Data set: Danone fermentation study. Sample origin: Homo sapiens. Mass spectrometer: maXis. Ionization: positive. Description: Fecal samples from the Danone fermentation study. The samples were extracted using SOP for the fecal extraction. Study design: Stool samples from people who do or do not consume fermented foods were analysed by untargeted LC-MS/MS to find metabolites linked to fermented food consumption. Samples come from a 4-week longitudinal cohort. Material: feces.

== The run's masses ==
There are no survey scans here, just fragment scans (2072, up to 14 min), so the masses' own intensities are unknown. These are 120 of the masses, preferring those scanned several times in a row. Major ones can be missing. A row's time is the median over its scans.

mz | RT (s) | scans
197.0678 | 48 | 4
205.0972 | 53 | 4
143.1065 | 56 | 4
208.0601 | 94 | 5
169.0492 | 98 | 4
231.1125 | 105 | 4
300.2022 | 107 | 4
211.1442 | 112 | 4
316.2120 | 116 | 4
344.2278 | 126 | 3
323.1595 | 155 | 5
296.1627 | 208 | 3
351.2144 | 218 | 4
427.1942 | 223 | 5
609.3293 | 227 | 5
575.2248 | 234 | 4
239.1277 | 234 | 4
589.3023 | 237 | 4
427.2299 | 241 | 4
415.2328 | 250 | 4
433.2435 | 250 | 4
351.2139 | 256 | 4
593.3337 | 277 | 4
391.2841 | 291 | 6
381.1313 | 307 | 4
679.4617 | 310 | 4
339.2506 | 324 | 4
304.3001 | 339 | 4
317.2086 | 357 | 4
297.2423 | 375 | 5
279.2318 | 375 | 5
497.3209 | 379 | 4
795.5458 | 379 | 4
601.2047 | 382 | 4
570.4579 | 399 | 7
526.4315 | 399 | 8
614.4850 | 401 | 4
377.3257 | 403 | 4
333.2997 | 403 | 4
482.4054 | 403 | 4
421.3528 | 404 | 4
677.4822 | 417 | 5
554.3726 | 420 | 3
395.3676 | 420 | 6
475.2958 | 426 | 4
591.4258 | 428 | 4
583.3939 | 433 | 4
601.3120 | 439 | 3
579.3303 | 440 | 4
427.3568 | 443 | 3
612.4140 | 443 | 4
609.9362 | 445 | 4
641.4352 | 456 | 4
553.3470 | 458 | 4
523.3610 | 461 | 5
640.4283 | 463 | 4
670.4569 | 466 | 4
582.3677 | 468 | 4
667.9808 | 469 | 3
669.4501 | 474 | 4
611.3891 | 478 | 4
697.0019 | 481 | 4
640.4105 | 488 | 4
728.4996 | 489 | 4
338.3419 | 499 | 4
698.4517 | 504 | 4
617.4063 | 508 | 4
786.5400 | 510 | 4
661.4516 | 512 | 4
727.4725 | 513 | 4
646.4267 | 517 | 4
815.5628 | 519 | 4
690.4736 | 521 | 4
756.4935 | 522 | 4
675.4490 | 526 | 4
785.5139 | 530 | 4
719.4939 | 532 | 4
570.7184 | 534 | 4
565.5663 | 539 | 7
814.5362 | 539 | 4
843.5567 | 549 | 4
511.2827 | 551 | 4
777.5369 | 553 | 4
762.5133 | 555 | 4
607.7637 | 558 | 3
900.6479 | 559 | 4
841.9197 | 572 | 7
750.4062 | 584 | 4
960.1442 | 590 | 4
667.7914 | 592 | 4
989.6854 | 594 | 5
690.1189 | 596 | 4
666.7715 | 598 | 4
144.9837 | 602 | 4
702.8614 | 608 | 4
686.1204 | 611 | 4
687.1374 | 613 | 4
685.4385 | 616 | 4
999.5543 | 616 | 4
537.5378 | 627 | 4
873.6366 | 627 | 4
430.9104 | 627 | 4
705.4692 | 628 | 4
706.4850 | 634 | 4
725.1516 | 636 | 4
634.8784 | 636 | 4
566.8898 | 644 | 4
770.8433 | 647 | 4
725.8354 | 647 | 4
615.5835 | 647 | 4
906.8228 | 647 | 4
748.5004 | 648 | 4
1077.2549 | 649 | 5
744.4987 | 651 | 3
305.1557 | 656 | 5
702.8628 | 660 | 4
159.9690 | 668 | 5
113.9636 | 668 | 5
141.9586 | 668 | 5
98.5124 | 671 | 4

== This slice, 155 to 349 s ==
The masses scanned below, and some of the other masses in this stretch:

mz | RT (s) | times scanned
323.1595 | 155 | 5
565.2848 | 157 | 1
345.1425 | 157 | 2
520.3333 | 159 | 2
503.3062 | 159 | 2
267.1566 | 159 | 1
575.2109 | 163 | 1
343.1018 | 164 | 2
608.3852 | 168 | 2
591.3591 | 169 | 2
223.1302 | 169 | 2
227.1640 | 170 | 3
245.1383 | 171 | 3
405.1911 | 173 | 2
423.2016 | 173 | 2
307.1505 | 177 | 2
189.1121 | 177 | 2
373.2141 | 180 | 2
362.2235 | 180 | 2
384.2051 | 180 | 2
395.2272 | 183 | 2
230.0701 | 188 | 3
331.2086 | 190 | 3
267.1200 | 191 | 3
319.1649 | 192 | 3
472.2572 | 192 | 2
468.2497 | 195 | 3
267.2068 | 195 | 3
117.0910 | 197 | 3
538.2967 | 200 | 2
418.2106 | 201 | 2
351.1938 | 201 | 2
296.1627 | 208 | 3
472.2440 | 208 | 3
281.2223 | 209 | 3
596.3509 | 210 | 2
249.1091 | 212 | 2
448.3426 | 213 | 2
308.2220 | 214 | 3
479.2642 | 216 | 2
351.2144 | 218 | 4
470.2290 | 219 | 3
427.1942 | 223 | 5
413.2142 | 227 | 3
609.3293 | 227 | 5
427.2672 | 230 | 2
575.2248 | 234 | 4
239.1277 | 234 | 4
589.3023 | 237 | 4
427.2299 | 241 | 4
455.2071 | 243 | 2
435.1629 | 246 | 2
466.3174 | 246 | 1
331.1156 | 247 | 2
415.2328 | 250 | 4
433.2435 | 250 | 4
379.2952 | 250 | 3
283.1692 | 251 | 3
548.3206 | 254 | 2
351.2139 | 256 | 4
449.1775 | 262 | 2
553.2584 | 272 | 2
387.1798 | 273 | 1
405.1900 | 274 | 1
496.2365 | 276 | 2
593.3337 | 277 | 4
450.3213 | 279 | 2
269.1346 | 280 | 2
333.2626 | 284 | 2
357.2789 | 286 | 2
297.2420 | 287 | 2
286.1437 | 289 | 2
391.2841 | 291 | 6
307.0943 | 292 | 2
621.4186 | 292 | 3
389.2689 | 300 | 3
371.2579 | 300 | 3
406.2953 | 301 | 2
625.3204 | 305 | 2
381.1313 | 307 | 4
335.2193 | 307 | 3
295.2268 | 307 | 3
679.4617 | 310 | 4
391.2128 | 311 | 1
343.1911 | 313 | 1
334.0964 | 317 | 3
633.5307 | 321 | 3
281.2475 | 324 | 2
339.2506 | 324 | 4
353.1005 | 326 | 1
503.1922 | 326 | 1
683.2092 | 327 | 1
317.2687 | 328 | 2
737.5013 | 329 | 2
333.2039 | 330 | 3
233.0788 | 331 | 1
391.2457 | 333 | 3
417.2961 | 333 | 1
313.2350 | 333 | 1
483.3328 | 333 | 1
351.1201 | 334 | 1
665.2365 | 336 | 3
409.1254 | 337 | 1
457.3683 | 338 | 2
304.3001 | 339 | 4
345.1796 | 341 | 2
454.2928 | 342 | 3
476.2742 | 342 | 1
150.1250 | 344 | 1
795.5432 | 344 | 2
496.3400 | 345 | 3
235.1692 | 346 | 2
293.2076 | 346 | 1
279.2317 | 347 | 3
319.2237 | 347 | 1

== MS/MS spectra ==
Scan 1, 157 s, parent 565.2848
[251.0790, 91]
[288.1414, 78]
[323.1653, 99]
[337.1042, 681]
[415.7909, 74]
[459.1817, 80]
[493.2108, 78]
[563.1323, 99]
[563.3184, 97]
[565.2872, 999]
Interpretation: Tentative composition C24H46NaO13+. This ion alone may not settle the call.

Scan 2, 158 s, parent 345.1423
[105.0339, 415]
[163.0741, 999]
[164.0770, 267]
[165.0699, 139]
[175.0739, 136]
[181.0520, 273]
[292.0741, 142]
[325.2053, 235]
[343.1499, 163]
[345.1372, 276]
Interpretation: Tentative composition C16H22N2NaO5+. This ion alone may not settle the call. Confidence 0.71.
Assigned peaks:
- 105.0339: C7H5O+
- 163.0741: C8H12NaO2+ loss of C8H10N2O3
- 165.0699: C13H9+
- 175.0739: C9H12NaO2+ loss of C7H10N2O3
- 181.0520: C12H7NO+•

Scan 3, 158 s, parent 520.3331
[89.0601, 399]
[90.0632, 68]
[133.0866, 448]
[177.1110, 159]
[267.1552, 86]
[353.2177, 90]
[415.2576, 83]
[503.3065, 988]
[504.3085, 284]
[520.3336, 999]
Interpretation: [M+NH4]+ of C22H46O12, probably undecaethylene glycol, OCCOCCOCCOCCOCCOCCOCCOCCOCCOCCOCCO. Confidence 0.82. Class: Organooxygen compounds.
Ranked candidates for C22H46O12 [M+NH4]+:
- undecaethylene glycol, OCCOCCOCCOCCOCCOCCOCCOCCOCCOCCOCCO: 82%
- none of these: 18%
Assigned peaks:
- 89.0601: C4H9O2+ (piece *CCOCCO)
- 133.0866: C6H13O3+ (piece *CCOCCOCCO)
- 503.3065: C22H47O12+ loss of NH3
- 520.3336: C22H50NO12+ (precursor)

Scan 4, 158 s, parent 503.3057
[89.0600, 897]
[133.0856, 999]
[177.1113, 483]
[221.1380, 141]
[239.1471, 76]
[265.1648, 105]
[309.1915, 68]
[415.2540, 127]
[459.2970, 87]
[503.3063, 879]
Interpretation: Comes out with scan 3, and the two masses fit one molecule, C22H46O12, as [M+NH4]+ there and [M+H]+ here. [M+H]+ of C22H46O12, probably undecaethylene glycol, OCCOCCOCCOCCOCCOCCOCCOCCOCCOCCOCCO. This scan alone may not settle the call. Confidence 0.78.
Ranked candidates for C22H46O12 [M+H]+:
- undecaethylene glycol, OCCOCCOCCOCCOCCOCCOCCOCCOCCOCCOCCO: 78%
- none of these: 22%
Assigned peaks:
- 89.0600: C4H9O2+ (piece *CCOCCO)
- 133.0856: C6H13O3+ (piece *CCOCCOCCO)
- 221.1380: C10H21O5+ (piece *CCOCCOCCOCCOCCO)
- 265.1648: C12H25O6+ (piece *CCOCCOCCOCCOCCOCCO)
- 309.1915: C14H29O7+ (piece *CCOCCOCCOCCOCCOCCOCCO)
- 415.2540: C18H39O10+ (piece *OCCOCCOCCOCCOCCOCCOCCOCCOCCO)
- 503.3063: C22H47O12+ (precursor)

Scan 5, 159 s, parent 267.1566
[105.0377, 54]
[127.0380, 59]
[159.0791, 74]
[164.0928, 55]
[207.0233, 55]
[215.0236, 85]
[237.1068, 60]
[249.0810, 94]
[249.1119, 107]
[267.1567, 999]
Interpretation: Tentative composition C13H24NaO4+. This scan alone may not settle the call.

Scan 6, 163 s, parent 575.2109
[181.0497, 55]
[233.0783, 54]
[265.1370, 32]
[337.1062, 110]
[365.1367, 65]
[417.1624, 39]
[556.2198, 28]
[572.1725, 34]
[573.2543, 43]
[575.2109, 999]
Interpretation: Tentative composition C27H36NaO12+. This scan alone may not settle the call. Confidence 0.89.
Assigned peaks:
- 181.0497: C9H9O4+
- 233.0783: C11H14NaO4+
- 337.1062: C18H18NaO5+
- 365.1367: C20H22NaO5+
- 575.2109: C27H36NaO12+ (precursor)

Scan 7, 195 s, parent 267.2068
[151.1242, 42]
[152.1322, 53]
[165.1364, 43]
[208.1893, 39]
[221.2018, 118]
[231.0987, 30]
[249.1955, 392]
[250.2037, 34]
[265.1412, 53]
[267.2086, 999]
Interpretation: Composition C15H27N2O2+; not identified further. Confidence 0.98.
Assigned peaks:
- 221.2018: C14H25N2+ loss of CH2O2
- 249.1955: C15H25N2O+ loss of H2O
- 267.2086: C15H27N2O2+ (precursor)

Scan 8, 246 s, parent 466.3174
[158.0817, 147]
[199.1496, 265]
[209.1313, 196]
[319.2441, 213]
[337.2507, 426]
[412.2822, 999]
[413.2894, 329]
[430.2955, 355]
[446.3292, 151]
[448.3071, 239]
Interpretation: Composition C26H44NO6+; not identified further. Confidence 1.00.
Assigned peaks:
- 158.0817: C7H12NO3+
- 319.2441: C24H31+
- 412.2822: C23H40O6+•
- 413.2894: C23H41O6+ loss of C3H3N
- 430.2955: C26H40NO4+ loss of 2 H2O
- 448.3071: C26H42NO5+ loss of H2O

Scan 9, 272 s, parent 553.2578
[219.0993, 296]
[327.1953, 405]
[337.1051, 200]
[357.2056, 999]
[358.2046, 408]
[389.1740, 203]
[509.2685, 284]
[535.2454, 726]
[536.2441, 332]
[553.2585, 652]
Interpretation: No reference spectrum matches. Formula: undetermined. Precursor loses CO2 to 509.2685.

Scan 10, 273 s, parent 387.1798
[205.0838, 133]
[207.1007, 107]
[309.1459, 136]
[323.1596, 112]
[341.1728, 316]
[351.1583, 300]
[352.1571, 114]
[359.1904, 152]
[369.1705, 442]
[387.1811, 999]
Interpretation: Composition C22H27O6+; not identified further.

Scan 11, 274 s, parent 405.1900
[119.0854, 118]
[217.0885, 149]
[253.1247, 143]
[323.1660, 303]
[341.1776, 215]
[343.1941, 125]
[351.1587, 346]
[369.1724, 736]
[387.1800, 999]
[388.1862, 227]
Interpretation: Likely formula C22H28O7 ([M+H]+, ion C22H29O7+). Confidence 0.80.
Assigned peaks:
- 119.0854: C9H11+
- 323.1660: C21H23O3+
- 351.1587: C22H23O4+ loss of 3 H2O
- 387.1800: C22H27O6+ loss of H2O

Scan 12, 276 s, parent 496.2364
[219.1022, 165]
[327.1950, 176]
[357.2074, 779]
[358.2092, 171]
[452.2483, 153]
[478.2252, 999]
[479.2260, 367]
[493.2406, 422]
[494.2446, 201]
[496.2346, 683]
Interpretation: Likely formula C25H37NO7S ([M+H]+, ion C25H38NO7S+). Confidence 0.88.
Assigned peaks:
- 219.1022: C13H15O3+
- 327.1950: C21H27O3+ loss of C4H11NO4S
- 357.2074: C22H29O4+ loss of C3H9NO3S
- 452.2483: C24H38NO5S+ loss of CO2
- 478.2252: C25H36NO6S+ loss of H2O
- 496.2346: C25H38NO7S+ (precursor)

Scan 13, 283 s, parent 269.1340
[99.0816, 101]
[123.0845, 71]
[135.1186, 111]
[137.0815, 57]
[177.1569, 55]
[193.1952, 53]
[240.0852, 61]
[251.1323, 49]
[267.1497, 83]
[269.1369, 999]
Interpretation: Tentative composition C12H22NaO5+. This ion alone may not settle the call.

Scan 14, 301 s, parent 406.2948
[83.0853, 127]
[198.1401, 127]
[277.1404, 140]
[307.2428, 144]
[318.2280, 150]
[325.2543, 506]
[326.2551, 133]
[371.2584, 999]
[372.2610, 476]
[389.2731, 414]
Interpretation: Likely formula C24H36O4 ([M+NH4]+, ion C24H40NO4+). Confidence 0.92. Class: Steroids and steroid derivatives.
Ranked candidates for C24H36O4 [M+NH4]+:
- 3,12-Diketocholanic acid, CC(CCC(=O)O)C1CCC2C3CCC4CC(=O)CCC4(C)C3CC(=O)C12C: 33%
- 3,7-Diketocholanic acid, CC(CCC(=O)O)C1CCC2C3C(=O)CC4CC(=O)CCC4(C)C3CCC12C: 14%
- 3,6-Diketocholanic acid, CC(CCC(=O)O)C1CCC2C3CC(=O)C4CC(=O)CCC4(C)C3CCC12C: 6%
- 7,12-Dioxo-5beta-cholan-24-oic acid, CC(CCC(=O)O)C1CCC2C3C(=O)CC4CCCCC4(C)C3CC(=O)C12C: 5%
- none of these: 42%
Assigned peaks:
- 83.0853: C6H11+
- 198.1401: C15H18+•
- 307.2428: C23H31+
- 325.2543: C23H33O+
- 371.2584: C24H35O3+ loss of H2O + NH3

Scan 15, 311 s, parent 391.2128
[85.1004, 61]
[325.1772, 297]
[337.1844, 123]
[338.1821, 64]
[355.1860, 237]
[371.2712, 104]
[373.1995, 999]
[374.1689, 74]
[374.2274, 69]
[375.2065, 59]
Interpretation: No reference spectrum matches. Tentative formulas, best first: C22H31O6+, score 0.26. Fragments with one fitting formula: 85.1004 C6H13+.

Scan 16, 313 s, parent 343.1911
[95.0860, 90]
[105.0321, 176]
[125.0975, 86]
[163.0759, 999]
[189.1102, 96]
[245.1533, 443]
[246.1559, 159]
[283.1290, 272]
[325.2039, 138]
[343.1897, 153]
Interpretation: Tentative composition C21H27O4+. Confidence 0.83.
Assigned peaks:
- 95.0860: C7H11+
- 163.0759: C10H11O2+ loss of C11H16O2
- 245.1533: C16H21O2+ loss of C5H6O2
- 343.1897: C21H27O4+ (precursor)

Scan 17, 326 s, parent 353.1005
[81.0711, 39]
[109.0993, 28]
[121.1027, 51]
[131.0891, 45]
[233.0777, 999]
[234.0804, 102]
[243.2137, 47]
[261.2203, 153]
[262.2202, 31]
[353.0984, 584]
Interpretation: Likely formula C18H18O6 ([M+Na]+, ion C18H18NaO6+). This scan alone may not settle the call. Confidence 0.91.
Ranked candidates for C18H18O6 [M+Na]+:
- 4-(2-hydroxybenzoyl)oxybutyl 2-hydroxybenzoate, O=C(OCCCCOC(=O)c1ccccc1O)c1ccccc1O (in silico): 14%
- 3-(2-hydroxybenzoyl)oxybutyl 2-hydroxybenzoate, CC(CCOC(=O)c1ccccc1O)OC(=O)c1ccccc1O: 5%
- none of these: 81%
Assigned peaks:
- 233.0777: C11H14NaO4+ loss of C7H4O2
- 353.0984: C18H18NaO6+ (precursor)

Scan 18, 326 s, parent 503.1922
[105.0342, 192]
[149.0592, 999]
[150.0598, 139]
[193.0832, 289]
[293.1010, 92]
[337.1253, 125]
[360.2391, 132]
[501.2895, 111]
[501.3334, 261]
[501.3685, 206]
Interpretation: Tentative composition C26H31O10+. This scan alone may not settle the call.

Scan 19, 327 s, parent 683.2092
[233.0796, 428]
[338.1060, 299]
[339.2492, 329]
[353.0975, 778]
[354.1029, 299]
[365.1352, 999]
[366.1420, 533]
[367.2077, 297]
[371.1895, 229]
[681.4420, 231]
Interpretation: Comes out with scan 17, and together they fit one molecule, C18H18O6, as [M+Na]+ there and [2M+Na]+ here. So this ion is probably C36H36NaO12+.
Assigned peaks:
- 233.0796: C11H14NaO4+
- 365.1352: C20H22NaO5+
- 366.1420: C29H18+•

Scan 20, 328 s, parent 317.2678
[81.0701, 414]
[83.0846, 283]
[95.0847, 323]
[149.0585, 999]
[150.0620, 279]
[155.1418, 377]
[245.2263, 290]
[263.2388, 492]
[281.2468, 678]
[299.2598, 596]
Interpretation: Composition C18H37O4+; not identified further. This ion alone may not settle the call.

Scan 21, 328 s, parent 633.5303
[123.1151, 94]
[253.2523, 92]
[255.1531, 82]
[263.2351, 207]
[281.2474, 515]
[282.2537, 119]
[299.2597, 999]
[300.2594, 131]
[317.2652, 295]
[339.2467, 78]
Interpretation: Composition C36H73O8+; not identified further. This scan alone may not settle the call. Confidence 0.97.
Assigned peaks:
- 253.2523: C17H33O+
- 281.2474: C18H33O2+
- 299.2597: C18H35O3+

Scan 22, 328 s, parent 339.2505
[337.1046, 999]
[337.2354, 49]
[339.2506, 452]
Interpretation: Tentative composition C18H36NaO4+. Much of the strong signal is not assigned to this ion.

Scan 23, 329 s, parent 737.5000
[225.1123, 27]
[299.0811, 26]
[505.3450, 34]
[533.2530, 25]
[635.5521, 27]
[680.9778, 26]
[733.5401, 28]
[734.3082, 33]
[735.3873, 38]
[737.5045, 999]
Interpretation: Composition C36H74NaO13+; not identified further. This ion alone may not settle the call.

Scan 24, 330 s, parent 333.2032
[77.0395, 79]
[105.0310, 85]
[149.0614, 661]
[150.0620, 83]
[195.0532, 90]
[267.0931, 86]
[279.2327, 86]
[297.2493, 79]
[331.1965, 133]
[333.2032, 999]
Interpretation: Composition C18H30NaO4+; not identified further. This ion alone may not settle the call.

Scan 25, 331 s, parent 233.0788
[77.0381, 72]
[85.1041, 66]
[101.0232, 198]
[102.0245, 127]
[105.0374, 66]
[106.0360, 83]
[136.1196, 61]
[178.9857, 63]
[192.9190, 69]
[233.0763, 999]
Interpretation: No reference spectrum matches. Formula: undetermined. Fragments with one fitting formula: 101.0232 C4H5O3+, 77.0381 C6H5+.

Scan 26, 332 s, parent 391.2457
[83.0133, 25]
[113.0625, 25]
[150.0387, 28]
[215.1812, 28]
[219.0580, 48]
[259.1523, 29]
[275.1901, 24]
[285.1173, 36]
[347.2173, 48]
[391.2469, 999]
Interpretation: Tentative composition C21H36NaO5+. This scan alone may not settle the call.

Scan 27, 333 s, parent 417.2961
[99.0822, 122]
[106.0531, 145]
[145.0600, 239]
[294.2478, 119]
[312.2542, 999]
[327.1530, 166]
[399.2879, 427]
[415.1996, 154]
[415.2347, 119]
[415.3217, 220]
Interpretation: Tentative composition C21H41N2O6+. Confidence 0.79.
Assigned peaks:
- 106.0531: C6H6N2+•
- 312.2542: C18H34NO3+ loss of C3H7NO3
- 399.2879: C21H39N2O5+ loss of H2O

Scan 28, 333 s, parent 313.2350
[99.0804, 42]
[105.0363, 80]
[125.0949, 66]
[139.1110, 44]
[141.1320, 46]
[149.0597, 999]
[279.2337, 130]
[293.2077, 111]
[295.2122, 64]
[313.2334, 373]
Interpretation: Composition C16H34NaO4+; not identified further. This ion alone may not settle the call.

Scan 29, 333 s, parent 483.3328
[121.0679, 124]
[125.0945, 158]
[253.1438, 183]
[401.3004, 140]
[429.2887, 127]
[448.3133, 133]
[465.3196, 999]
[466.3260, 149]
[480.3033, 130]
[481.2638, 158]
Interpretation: Tentative composition C27H47O7+. This scan alone may not settle the call.

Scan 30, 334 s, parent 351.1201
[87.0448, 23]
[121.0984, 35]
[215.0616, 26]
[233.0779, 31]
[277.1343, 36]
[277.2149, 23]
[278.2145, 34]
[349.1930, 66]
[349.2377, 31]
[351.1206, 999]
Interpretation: Tentative composition C19H20NaO5+. This ion alone may not settle the call.

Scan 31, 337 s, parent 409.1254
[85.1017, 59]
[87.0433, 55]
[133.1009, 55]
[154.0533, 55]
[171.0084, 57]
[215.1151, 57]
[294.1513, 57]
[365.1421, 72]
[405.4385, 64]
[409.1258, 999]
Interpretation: Tentative composition C21H22NaO7+.

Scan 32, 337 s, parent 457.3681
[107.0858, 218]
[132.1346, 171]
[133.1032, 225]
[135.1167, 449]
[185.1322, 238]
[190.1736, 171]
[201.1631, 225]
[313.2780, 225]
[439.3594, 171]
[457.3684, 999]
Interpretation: Composition C30H49O3+; not identified further.

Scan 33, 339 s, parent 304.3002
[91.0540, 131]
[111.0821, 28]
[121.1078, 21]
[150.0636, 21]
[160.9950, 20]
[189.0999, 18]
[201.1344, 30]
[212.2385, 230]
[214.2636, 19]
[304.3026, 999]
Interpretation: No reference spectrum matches. Tentative formulas, best first: C21H38N+, score 0.26. Fragments with one fitting formula: 91.0540 C7H7+. Commonly read as 91.0540 (benzyl or tropylium), though other structures fit.

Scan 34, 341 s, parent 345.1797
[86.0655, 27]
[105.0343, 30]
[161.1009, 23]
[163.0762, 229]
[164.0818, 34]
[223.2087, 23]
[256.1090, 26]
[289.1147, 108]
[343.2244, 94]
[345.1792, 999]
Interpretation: Tentative composition C19H25N2O4+. This scan alone may not settle the call.

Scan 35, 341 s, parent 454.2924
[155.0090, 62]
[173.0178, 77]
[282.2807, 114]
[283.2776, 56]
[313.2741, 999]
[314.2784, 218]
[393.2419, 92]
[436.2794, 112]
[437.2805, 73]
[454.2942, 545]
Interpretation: lysophosphatidylethanolamine; LPE 16:0; C21H44NO7P; [M+H]+.
Assigned peaks:
- 282.2807: C18H36NO+ loss of C3H9O6P
- 313.2741: C19H37O3+ loss of C2H8NO4P
- 393.2419: C19H38O6P+ loss of C2H7NO
- 454.2942: C21H45NO7P+ (precursor)

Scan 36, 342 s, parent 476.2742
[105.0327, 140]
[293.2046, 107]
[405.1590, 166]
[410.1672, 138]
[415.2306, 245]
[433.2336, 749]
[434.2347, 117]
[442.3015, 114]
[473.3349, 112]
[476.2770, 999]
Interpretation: Elutes with scan 35, and the two masses fit one molecule, C21H44NO7P, as [M+H]+ there and [M+Na]+ here. Tentatively the lipid LPE 16:0 (C21H44NO7P, [M+Na]+).

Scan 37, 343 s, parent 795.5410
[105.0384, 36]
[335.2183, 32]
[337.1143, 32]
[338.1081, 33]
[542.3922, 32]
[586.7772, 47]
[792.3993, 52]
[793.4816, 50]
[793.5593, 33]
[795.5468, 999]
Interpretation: Tentative composition C39H80NaO14+. This ion alone may not settle the call.

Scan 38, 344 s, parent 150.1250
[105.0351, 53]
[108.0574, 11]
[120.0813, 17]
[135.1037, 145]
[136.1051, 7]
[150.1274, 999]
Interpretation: Tentative composition C10H16N+. Confidence 0.90.
Assigned peaks:
- 120.0813: C8H10N+ loss of C2H6
- 135.1037: C9H13N+•
- 150.1274: C10H16N+ (precursor)

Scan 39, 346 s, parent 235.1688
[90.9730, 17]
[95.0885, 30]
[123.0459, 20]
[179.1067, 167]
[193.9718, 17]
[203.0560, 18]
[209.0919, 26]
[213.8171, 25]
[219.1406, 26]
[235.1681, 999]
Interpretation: Likely formula C15H22O2 ([M+H]+, ion C15H23O2+).

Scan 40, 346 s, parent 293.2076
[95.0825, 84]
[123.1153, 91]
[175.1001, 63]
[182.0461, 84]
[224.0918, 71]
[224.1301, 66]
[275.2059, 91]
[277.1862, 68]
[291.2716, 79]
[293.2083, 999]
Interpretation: Tentative composition C16H30NaO3+. This ion alone may not settle the call.

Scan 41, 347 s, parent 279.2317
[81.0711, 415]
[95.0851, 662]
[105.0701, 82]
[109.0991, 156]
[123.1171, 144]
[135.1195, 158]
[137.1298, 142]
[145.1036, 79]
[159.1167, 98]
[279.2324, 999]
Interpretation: Composition C18H31O2+; not identified further.

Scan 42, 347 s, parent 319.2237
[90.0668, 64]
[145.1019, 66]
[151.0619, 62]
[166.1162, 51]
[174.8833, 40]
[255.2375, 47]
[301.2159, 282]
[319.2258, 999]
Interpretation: Likely formula C18H32O3 ([M+Na]+, ion C18H32NaO3+). This scan alone may not settle the call. Confidence 0.71.
Assigned peaks:
- 145.1019: C11H13+
- 301.2159: C18H30NaO2+ loss of H2O
- 319.2258: C18H32NaO3+ (precursor)

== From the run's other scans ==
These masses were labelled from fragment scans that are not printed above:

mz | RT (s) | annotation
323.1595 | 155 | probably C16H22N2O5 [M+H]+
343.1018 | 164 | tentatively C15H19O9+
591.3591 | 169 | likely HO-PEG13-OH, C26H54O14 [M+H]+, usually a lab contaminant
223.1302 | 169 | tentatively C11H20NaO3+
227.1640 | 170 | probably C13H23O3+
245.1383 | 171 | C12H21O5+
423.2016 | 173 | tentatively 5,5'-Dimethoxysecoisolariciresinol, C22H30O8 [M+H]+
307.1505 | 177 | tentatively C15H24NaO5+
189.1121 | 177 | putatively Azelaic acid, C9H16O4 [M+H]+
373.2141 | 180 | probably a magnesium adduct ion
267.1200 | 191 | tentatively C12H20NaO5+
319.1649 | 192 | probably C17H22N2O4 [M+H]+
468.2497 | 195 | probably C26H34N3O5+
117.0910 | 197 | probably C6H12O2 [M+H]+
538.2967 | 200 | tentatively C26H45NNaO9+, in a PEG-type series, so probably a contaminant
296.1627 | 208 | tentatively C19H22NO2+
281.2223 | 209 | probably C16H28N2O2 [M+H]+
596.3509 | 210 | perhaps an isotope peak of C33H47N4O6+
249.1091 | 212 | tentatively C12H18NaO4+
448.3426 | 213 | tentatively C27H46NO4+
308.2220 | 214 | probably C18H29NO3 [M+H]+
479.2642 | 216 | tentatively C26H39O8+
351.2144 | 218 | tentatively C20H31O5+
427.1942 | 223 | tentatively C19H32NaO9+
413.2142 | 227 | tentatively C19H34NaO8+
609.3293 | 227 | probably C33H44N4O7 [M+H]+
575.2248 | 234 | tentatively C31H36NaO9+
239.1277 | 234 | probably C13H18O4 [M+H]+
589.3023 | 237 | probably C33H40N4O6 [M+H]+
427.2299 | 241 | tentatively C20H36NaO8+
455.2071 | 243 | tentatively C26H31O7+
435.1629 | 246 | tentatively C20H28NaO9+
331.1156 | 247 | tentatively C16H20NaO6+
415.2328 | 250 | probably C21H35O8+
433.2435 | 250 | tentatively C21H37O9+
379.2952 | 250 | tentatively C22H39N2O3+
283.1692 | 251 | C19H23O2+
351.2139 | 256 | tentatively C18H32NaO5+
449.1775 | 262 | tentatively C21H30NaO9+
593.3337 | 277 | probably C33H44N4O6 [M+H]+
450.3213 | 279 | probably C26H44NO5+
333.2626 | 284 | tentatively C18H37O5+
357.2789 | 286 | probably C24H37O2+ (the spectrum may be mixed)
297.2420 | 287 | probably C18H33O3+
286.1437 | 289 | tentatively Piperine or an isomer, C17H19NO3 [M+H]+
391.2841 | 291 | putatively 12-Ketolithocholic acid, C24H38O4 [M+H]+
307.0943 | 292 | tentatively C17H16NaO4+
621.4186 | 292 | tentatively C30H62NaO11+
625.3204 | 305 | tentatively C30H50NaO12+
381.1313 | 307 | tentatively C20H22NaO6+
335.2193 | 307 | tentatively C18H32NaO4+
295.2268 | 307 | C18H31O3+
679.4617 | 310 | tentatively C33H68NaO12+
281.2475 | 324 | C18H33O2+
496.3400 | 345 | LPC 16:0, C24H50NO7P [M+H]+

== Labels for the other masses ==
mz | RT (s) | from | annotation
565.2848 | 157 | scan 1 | tentatively C24H46NaO13+
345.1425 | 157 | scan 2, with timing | probably [M+Na]+ of the molecule that gives 323.1595 (C16H22N2O5)
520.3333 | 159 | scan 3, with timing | probably [M+NH4]+ of the molecule that gives 503.3062 (likely undecaethylene glycol), usually a lab contaminant
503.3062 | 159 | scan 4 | likely undecaethylene glycol, C22H46O12 [M+H]+, usually a lab contaminant
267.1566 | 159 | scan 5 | tentatively C13H24NaO4+
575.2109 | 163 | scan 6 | tentatively C27H36NaO12+
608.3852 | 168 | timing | probably [M+NH4]+ of the molecule that gives 591.3591 (likely HO-PEG13-OH), usually a lab contaminant
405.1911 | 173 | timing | probably [M+H-H2O]+ of the molecule that gives 423.2016 (tentatively 5,5'-Dimethoxysecoisolariciresinol)
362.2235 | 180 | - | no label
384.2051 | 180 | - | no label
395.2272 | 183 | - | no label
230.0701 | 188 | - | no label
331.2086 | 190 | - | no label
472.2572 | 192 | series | probably a PEG-type polymer or detergent, one of a series with steps of C2H4O
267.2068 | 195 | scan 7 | C15H27N2O2+
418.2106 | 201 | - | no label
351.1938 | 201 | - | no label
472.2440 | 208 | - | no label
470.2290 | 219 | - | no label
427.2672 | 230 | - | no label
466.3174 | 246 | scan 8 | C26H44NO6+
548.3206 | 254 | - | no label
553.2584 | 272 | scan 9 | no label
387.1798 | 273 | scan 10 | probably C22H27O6+
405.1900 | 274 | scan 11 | probably C22H28O7 [M+H]+
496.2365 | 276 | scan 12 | probably C25H37NO7S [M+H]+
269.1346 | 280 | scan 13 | tentatively C12H22NaO5+
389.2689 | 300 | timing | probably [M+H]+ of the molecule that gives 406.2953 (C24H36O4)
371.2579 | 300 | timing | probably [M+H-H2O]+ of the molecule that gives 406.2953 (C24H36O4)
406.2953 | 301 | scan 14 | probably C24H36O4 [M+NH4]+
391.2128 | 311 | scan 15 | no label
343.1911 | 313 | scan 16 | tentatively C21H27O4+
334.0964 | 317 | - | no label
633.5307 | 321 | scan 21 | probably C36H73O8+
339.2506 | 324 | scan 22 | tentatively C18H36NaO4+ (the spectrum may be mixed)
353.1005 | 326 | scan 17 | probably C18H18O6 [M+Na]+
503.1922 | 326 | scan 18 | tentatively C26H31O10+
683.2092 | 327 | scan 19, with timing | probably [2M+Na]+ of the molecule that gives 353.1005 (C18H18O6)
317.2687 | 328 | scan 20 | probably C18H37O4+
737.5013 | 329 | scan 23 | probably C36H74NaO13+
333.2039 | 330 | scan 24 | probably C18H30NaO4+
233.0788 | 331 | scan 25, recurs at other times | no label (perhaps background, or a peak's tail)
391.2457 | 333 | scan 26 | tentatively C21H36NaO5+
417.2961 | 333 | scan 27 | tentatively C21H41N2O6+
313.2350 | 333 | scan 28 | probably C16H34NaO4+
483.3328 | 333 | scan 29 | tentatively C27H47O7+
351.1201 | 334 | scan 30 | tentatively C19H20NaO5+
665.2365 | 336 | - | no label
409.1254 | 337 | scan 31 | tentatively C21H22NaO7+
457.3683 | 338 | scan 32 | probably C30H49O3+
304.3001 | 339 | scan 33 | no label
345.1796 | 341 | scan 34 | tentatively C19H25N2O4+
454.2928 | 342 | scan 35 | LPE 16:0, C21H44NO7P [M+H]+
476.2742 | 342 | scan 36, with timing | probably [M+Na]+ of the molecule that gives 454.2928 (LPE 16:0)
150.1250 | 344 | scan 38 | tentatively C10H16N+
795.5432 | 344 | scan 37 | tentatively C39H80NaO14+
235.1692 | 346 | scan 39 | probably C15H22O2 [M+H]+
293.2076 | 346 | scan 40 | tentatively C16H30NaO3+
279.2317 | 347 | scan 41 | probably C18H31O2+
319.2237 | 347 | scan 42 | probably C18H32O3 [M+Na]+

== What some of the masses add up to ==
- At 155 s, 2 masses probably come from one molecule, C16H22N2O5: 323.1595 [M+H]+ and 345.1425 [M+Na]+.
- At 159 s, 2 masses probably come from one molecule, likely undecaethylene glycol (C22H46O12), usually a lab contaminant: 503.3062 [M+H]+ and 520.3333 [M+NH4]+.
- At 169 s, 2 masses probably come from one molecule, likely HO-PEG13-OH (C26H54O14), usually a lab contaminant: 591.3591 [M+H]+ and 608.3852 [M+NH4]+.
- At 173 s, 2 masses probably come from one molecule, tentatively 5,5'-Dimethoxysecoisolariciresinol (C22H30O8): 423.2016 [M+H]+ and 405.1911 [M+H-H2O]+.
- At 301 s, 3 masses probably come from one molecule, C24H36O4: 406.2953 [M+NH4]+, 389.2689 [M+H]+ and 371.2579 [M+H-H2O]+.
- At 326 s, 2 masses probably come from one molecule, C18H18O6: 353.1005 [M+Na]+ and 683.2092 [2M+Na]+.
- At 342 s, 2 masses probably come from one molecule, LPE 16:0 (C21H44NO7P): 454.2928 [M+H]+ and 476.2742 [M+Na]+.